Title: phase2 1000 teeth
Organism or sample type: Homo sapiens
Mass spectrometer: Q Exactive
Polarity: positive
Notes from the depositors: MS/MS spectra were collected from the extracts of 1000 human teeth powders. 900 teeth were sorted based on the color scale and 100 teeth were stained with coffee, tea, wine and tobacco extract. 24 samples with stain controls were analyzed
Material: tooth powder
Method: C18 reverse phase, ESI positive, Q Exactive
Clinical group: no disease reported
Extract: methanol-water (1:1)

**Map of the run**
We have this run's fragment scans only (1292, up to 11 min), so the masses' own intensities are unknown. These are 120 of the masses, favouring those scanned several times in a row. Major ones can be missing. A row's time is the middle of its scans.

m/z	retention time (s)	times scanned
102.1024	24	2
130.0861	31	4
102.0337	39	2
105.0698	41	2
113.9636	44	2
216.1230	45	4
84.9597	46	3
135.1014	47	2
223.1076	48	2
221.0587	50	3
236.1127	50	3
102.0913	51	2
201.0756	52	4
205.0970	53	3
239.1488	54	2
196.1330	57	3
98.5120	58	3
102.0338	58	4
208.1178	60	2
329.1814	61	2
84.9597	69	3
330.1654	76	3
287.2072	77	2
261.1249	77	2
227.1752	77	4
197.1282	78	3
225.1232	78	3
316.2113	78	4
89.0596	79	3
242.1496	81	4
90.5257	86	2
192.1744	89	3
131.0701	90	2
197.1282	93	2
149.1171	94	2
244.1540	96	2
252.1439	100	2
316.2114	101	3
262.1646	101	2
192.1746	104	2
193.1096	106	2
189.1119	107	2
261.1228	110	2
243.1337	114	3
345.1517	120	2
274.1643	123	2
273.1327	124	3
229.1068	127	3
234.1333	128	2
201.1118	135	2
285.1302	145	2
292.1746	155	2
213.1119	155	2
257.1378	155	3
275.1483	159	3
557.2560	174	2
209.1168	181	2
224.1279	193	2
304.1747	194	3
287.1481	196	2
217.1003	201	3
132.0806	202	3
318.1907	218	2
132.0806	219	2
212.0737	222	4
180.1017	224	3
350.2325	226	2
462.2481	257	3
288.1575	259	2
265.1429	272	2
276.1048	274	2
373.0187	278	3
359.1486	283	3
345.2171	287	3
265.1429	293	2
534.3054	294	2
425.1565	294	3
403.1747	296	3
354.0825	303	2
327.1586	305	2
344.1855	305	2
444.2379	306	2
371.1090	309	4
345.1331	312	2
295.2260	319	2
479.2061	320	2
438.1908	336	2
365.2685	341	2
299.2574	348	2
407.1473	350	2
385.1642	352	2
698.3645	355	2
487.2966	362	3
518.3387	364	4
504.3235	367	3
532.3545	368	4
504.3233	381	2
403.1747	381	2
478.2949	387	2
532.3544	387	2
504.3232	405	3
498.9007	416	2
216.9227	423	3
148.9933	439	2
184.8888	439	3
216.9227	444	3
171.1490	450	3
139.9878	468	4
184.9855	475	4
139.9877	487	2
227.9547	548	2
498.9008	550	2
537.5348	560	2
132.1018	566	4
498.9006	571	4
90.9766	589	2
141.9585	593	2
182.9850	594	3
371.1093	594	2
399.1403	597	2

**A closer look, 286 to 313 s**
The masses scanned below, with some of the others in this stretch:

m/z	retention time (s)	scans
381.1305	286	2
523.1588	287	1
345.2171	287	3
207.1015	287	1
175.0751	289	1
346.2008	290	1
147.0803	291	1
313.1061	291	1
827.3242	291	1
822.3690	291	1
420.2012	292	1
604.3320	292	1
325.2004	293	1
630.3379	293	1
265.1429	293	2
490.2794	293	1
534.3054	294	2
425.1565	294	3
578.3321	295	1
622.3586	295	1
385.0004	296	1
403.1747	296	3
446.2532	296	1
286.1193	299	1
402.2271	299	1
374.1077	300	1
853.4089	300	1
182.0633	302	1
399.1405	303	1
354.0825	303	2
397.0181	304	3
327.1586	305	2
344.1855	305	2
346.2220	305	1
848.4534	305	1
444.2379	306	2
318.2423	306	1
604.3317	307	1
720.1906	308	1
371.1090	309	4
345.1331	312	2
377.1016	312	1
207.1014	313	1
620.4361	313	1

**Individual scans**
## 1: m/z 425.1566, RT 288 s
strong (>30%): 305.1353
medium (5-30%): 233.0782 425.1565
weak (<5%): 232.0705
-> Composition C22H26NaO7+; not identified further.
Peak assignments: 425.1565: C22H26NaO7+ (precursor); 305.1353: C15H22NaO5+; 233.0782: C11H14NaO4+

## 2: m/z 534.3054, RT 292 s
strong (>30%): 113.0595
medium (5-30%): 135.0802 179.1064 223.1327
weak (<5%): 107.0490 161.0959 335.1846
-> Tentative composition C29H44NO8+. Class: Benzene and substituted derivatives.
Peak assignments: 223.1327: C13H19O3+; 179.1064: C11H15O2+; 135.0802: C9H11O+; 113.0595: C6H9O2+

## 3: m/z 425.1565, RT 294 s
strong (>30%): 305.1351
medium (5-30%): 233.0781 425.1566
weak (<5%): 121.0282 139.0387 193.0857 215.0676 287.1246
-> C22H26NaO7+; most likely C22H26O7 as [M+Na]+. No structure assigned. Class: Benzene and substituted derivatives.
Peak assignments: 425.1566: C22H26NaO7+ (precursor); 305.1351: C15H22NaO5+; 233.0781: C11H14NaO4+

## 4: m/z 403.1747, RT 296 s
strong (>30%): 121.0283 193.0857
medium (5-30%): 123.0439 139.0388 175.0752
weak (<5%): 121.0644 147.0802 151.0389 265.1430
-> Elutes with scan 3, and the two masses fit one molecule, C22H26O7, as [M+Na]+ there and [M+H]+ here. The ion is then C22H27O7+.
Peak assignments: 193.0857: C11H13O3+; 175.0752: C11H11O2+; 151.0389: C8H7O3+; 139.0388: C7H7O3+; 123.0439: C7H7O2+; 121.0283: C7H5O2+

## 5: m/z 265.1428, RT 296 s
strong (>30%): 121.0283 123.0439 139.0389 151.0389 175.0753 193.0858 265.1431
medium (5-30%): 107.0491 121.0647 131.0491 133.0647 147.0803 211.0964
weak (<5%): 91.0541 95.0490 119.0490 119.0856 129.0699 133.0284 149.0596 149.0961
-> Composition C15H21O4+; not identified further. Class: Benzene and substituted derivatives.
Peak assignments: 265.1431: C15H21O4+ (precursor); 211.0964: C11H15O4+ loss of C4H6; 193.0858: C11H13O3+ loss of C4H8O; 175.0753: C11H11O2+ loss of C4H10O2; 151.0389: C8H7O3+; 149.0961: C10H13O+; 149.0596: C9H9O2+; 147.0803: C10H11O+; 139.0389: C7H7O3+; 133.0647: C9H9O+; 131.0491: C9H7O+; 123.0439: C7H7O2+; 121.0647: C8H9O+; 121.0283: C7H5O2+; 107.0491: C7H7O+

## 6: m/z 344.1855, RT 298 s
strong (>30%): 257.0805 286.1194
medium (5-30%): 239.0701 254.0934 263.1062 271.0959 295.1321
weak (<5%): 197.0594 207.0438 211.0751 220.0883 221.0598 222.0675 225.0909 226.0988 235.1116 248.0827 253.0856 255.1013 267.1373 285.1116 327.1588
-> C20H26NO4+; most likely C20H22O4 as [M+NH4]+. No structure assigned.
Chance of each structure for C20H22O4 [M+NH4]+: Dehydrodieugenol, C=CCc1cc(OC)c(O)c(-c2cc(CC=C)cc(OC)c2O)c1, p=0.49; C=CCc1cc(OC)c(O)cc1-c1cc(O)c(OC)cc1CC=C, p=0.05; C=CCc1cc(OC)c(O)c(-c2cc(CC=C)c(O)c(OC)c2)c1, p=0.05; C=CCc1cc(O)c(O)c(-c2cc(CC=C)cc(OC)c2OC)c1, p=0.03; C=CCc1cc(-c2cc(CC=C)c(O)c(OC)c2)cc(OC)c1O, p=0.03; not listed, p=0.35
Peak assignments: 295.1321: C19H19O3+; 286.1194: C17H18O4+•; 271.0959: C16H15O4+ loss of C4H11N; 263.1062: C18H15O2+; 257.0805: C15H13O4+ loss of C5H13N; 254.0934: C16H14O3+•

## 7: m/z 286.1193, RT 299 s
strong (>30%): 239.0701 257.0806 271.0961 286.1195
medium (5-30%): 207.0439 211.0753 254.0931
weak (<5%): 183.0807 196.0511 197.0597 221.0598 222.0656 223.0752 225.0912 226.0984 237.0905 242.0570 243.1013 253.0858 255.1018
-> Losses from the precursor: CH4O to 254.0931. Formula candidates: C13H21NO4P+, score 0.40.

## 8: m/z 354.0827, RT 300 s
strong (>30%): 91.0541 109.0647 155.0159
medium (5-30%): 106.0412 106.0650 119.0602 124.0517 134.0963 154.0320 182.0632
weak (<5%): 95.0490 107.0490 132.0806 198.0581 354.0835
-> Composition C16H20NO4S2+; not identified further. Class: Benzene and substituted derivatives.
Peak assignments: 354.0835: C16H20NO4S2+ (precursor); 182.0632: C9H12NOS+; 155.0159: C7H7O2S+; 154.0320: C7H8NOS+; 134.0963: C9H12N+; 109.0647: C7H9O+; 106.0650: C7H8N+; 91.0541: C7H7+

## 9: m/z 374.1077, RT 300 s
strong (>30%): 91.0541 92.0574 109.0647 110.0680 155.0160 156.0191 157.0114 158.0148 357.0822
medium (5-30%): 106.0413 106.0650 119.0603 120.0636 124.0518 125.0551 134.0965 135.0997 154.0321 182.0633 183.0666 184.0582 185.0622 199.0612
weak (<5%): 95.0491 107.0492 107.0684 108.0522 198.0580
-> Losses from the precursor: NH3 to 357.0822. Fragments with one fitting formula: 134.0965 C9H12N+, 119.0603 C7H7N2+, 109.0647 C7H9O+, 106.0650 C7H8N+, 91.0541 C7H7+.

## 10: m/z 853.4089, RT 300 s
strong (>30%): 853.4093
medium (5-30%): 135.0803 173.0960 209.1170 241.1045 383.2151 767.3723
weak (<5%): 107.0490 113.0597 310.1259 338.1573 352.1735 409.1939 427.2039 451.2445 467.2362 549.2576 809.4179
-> Fragments with one fitting formula: 135.0803 C9H11O+, 113.0597 C6H9O2+, 107.0490 C7H7O+.

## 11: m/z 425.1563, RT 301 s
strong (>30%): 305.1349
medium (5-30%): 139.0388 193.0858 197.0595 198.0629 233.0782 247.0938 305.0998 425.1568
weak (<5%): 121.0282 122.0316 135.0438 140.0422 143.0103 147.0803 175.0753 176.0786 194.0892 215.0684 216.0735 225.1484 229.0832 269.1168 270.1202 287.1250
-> C22H26NaO7+; most likely C22H26O7 as [M+Na]+. No structure assigned. A better scan would help confirm this.
Peak assignments: 425.1568: C22H26NaO7+ (precursor); 305.1349: C15H22NaO5+; 305.0998: C14H18NaO6+; 247.0938: C12H16NaO4+; 233.0782: C11H14NaO4+; 215.0684: C11H12NaO3+; 197.0595: C13H9O2+; 193.0858: C11H13O3+; 175.0753: C11H11O2+; 139.0388: C7H7O3+; 121.0282: C7H5O2+

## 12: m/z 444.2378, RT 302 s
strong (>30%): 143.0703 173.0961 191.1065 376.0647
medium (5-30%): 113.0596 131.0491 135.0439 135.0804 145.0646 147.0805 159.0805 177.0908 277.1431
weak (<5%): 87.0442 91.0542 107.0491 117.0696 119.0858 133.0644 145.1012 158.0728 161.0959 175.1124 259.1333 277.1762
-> Tentatively C=C(C)C(=O)OCC(O)COc1ccc(C(C)(C)c2ccc(OCC3CO3)cc2)cc1 (C25H30O6, [M+NH4]+). Class: Benzene and substituted derivatives.
Chance of each structure for C25H30O6 [M+NH4]+: C=C(C)C(=O)OCC(O)COc1ccc(C(C)(C)c2ccc(OCC3CO3)cc2)cc1, p=0.69; not listed, p=0.31
Peak assignments: 277.1431: C16H21O4+; 191.1065: C12H15O2+; 177.0908: C11H13O2+; 173.0961: C12H13O+; 159.0805: C11H11O+; 147.0805: C10H11O+; 145.0646: C10H9O+; 143.0703: C7H11O3+; 135.0804: C9H11O+; 135.0439: C8H7O2+; 131.0491: C9H7O+; 113.0596: C6H9O2+; 87.0442: C4H7O2+

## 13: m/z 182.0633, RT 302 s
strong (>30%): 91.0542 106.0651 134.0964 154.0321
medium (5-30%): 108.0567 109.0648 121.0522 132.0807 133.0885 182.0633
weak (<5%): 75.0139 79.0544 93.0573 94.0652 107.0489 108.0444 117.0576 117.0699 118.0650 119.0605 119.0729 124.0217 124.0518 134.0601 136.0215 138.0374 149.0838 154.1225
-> C9H12NOS+; most likely C9H11NOS as [M+H]+. No structure assigned.
Peak assignments: 182.0633: C9H12NOS+ (precursor); 154.0321: C7H8NOS+ loss of C2H4; 134.0964: C9H12N+ loss of OS; 132.0807: C9H10N+ loss of H2OS; 109.0648: C7H9O+ loss of C2H3NS; 108.0444: C6H6NO+ loss of C3H6S; 106.0651: C7H8N+ loss of C2H4OS; 91.0542: C7H7+ loss of C2H5NOS

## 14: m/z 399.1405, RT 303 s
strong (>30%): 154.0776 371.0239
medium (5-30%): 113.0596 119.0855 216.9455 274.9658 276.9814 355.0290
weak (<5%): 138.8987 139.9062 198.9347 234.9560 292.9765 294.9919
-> Fragments with one fitting formula: 119.0855 C9H11+, 113.0596 C6H9O2+.

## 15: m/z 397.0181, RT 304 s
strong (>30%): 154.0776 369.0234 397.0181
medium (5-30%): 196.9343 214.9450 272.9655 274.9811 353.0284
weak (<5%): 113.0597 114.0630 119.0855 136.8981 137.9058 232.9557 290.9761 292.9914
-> Losses from the precursor: CO to 369.0234, CO2 to 353.0284. Formula candidates: C19H14BrN2O3+, score 0.27.

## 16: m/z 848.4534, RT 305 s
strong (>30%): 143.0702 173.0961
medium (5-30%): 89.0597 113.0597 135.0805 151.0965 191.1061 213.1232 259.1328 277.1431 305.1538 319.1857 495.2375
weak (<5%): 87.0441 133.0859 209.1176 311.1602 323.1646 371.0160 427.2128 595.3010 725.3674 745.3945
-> Fragments with one fitting formula: 151.0965 C6H15O4+, 143.0702 C7H11O3+, 135.0805 C9H11O+, 113.0597 C6H9O2+, 89.0597 C4H9O2+.

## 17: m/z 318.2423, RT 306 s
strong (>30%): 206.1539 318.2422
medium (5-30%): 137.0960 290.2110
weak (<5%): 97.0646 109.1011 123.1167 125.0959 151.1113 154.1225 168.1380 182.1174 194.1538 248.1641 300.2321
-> Composition C20H32NO2+; not identified further.
Peak assignments: 318.2422: C20H32NO2+ (precursor); 290.2110: C18H28NO2+ loss of C2H4; 206.1539: C13H20NO+; 194.1538: C12H20NO+; 154.1225: C9H16NO+; 137.0960: C9H13O+; 109.1011: C8H13+

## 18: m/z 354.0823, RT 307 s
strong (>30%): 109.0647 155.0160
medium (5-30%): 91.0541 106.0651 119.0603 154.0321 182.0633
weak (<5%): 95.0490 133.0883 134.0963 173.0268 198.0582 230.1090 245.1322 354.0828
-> Composition C16H20NO4S2+; not identified further. Class: Benzene and substituted derivatives.
Peak assignments: 354.0828: C16H20NO4S2+ (precursor); 182.0633: C9H12NOS+; 155.0160: C7H7O2S+; 154.0321: C7H8NOS+; 109.0647: C7H9O+; 106.0651: C7H8N+; 91.0541: C7H7+

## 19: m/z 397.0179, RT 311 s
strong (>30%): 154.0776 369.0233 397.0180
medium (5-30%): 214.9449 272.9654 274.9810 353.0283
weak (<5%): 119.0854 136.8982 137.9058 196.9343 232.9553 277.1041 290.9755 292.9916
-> Losses from the precursor: CO to 369.0233, CO2 to 353.0283. Formula candidates: C19H14BrN2O3+, score 0.44.

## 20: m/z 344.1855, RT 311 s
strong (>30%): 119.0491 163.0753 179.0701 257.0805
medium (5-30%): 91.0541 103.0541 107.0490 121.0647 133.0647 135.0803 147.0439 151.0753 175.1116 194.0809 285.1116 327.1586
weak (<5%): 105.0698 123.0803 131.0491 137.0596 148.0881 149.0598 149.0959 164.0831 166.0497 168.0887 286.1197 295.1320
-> Composition C20H26NO4+; not identified further.
Peak assignments: 327.1586: C20H23O4+ loss of NH3; 285.1116: C17H17O4+ loss of C3H9N; 257.0805: C15H13O4+ loss of C5H13N; 194.0809: C10H12NO3+; 179.0701: C10H11O3+; 175.1116: C12H15O+; 163.0753: C10H11O2+; 151.0753: C9H11O2+; 149.0959: C10H13O+; 147.0439: C9H7O2+; 135.0803: C9H11O+; 133.0647: C9H9O+; 121.0647: C8H9O+; 119.0491: C8H7O+; 107.0490: C7H7O+; 103.0541: C8H7+; 91.0541: C7H7+

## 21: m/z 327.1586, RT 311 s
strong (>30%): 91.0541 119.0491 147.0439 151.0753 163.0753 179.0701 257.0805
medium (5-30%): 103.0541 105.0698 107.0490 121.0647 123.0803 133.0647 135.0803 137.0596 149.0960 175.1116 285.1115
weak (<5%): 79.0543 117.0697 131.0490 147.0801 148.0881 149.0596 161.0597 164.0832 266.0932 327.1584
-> This mass peaks at the same time as that of scan 6, and the two masses fit one molecule, C20H22O4, as [M+NH4]+ there and [M+H]+ here. That would make the ion C20H23O4+.
Peak assignments: 327.1584: C20H23O4+ (precursor); 285.1115: C17H17O4+ loss of C3H6; 257.0805: C15H13O4+ loss of C5H10; 179.0701: C10H11O3+; 175.1116: C12H15O+; 163.0753: C10H11O2+; 151.0753: C9H11O2+; 149.0960: C10H13O+; 147.0439: C9H7O2+; 137.0596: C8H9O2+; 135.0803: C9H11O+; 133.0647: C9H9O+; 131.0490: C9H7O+; 123.0803: C8H11O+; 121.0647: C8H9O+; 119.0491: C8H7O+; 107.0490: C7H7O+; 105.0698: C8H9+; 103.0541: C8H7+; 91.0541: C7H7+

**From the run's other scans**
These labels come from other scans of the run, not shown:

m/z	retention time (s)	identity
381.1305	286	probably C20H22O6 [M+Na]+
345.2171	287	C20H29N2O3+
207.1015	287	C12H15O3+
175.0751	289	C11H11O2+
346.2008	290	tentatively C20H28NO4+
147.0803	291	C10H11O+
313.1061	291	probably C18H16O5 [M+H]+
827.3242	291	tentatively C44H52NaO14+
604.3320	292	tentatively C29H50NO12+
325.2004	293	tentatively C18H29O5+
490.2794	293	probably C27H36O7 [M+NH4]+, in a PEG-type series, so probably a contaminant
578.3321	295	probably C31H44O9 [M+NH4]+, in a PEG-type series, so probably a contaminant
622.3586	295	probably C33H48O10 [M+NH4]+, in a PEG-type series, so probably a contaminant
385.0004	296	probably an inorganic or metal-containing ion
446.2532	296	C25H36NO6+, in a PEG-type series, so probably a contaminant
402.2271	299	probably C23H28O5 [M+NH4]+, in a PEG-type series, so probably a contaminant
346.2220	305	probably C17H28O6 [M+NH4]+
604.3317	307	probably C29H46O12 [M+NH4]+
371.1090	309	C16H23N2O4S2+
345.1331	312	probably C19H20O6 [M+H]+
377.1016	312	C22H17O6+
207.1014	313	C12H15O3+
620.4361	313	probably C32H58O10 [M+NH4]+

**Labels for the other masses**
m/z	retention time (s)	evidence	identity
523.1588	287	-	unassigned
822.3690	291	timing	probably [2M+NH4]+ of the molecule that gives 403.1747 (C22H26O7)
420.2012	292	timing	probably [M+NH4]+ of the molecule that gives 403.1747 (C22H26O7)
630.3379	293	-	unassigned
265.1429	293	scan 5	C15H21O4+
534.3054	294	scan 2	tentatively C29H44NO8+, in a PEG-type series, so probably a contaminant
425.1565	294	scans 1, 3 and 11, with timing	probably [M+Na]+ of the molecule that gives 403.1747 (C22H26O7)
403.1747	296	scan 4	probably C22H26O7 [M+H]+
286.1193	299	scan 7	unassigned
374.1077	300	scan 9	unassigned
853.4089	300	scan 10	unassigned
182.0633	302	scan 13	probably C9H11NOS [M+H]+
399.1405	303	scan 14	unassigned
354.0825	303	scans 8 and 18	C16H20NO4S2+
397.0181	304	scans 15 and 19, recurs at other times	unassigned (perhaps background, or a peak's tail)
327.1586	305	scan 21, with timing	probably [M+H]+ of the molecule that gives 344.1855 (C20H22O4)
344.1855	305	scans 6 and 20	probably C20H22O4 [M+NH4]+
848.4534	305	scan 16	unassigned
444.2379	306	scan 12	tentatively C=C(C)C(=O)OCC(O)COc1ccc(C(C)(C)c2ccc(OCC3CO3)cc2)cc1, C25H30O6 [M+NH4]+
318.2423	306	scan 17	C20H32NO2+
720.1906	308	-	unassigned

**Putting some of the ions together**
- At 296 s, 4 masses probably come from one molecule, C22H26O7: 403.1747 [M+H]+, 425.1565 [M+Na]+, 420.2012 [M+NH4]+ and 822.3690 [2M+NH4]+.
- At 305 s, 2 masses probably come from one molecule, C20H22O4: 344.1855 [M+NH4]+ and 327.1586 [M+H]+.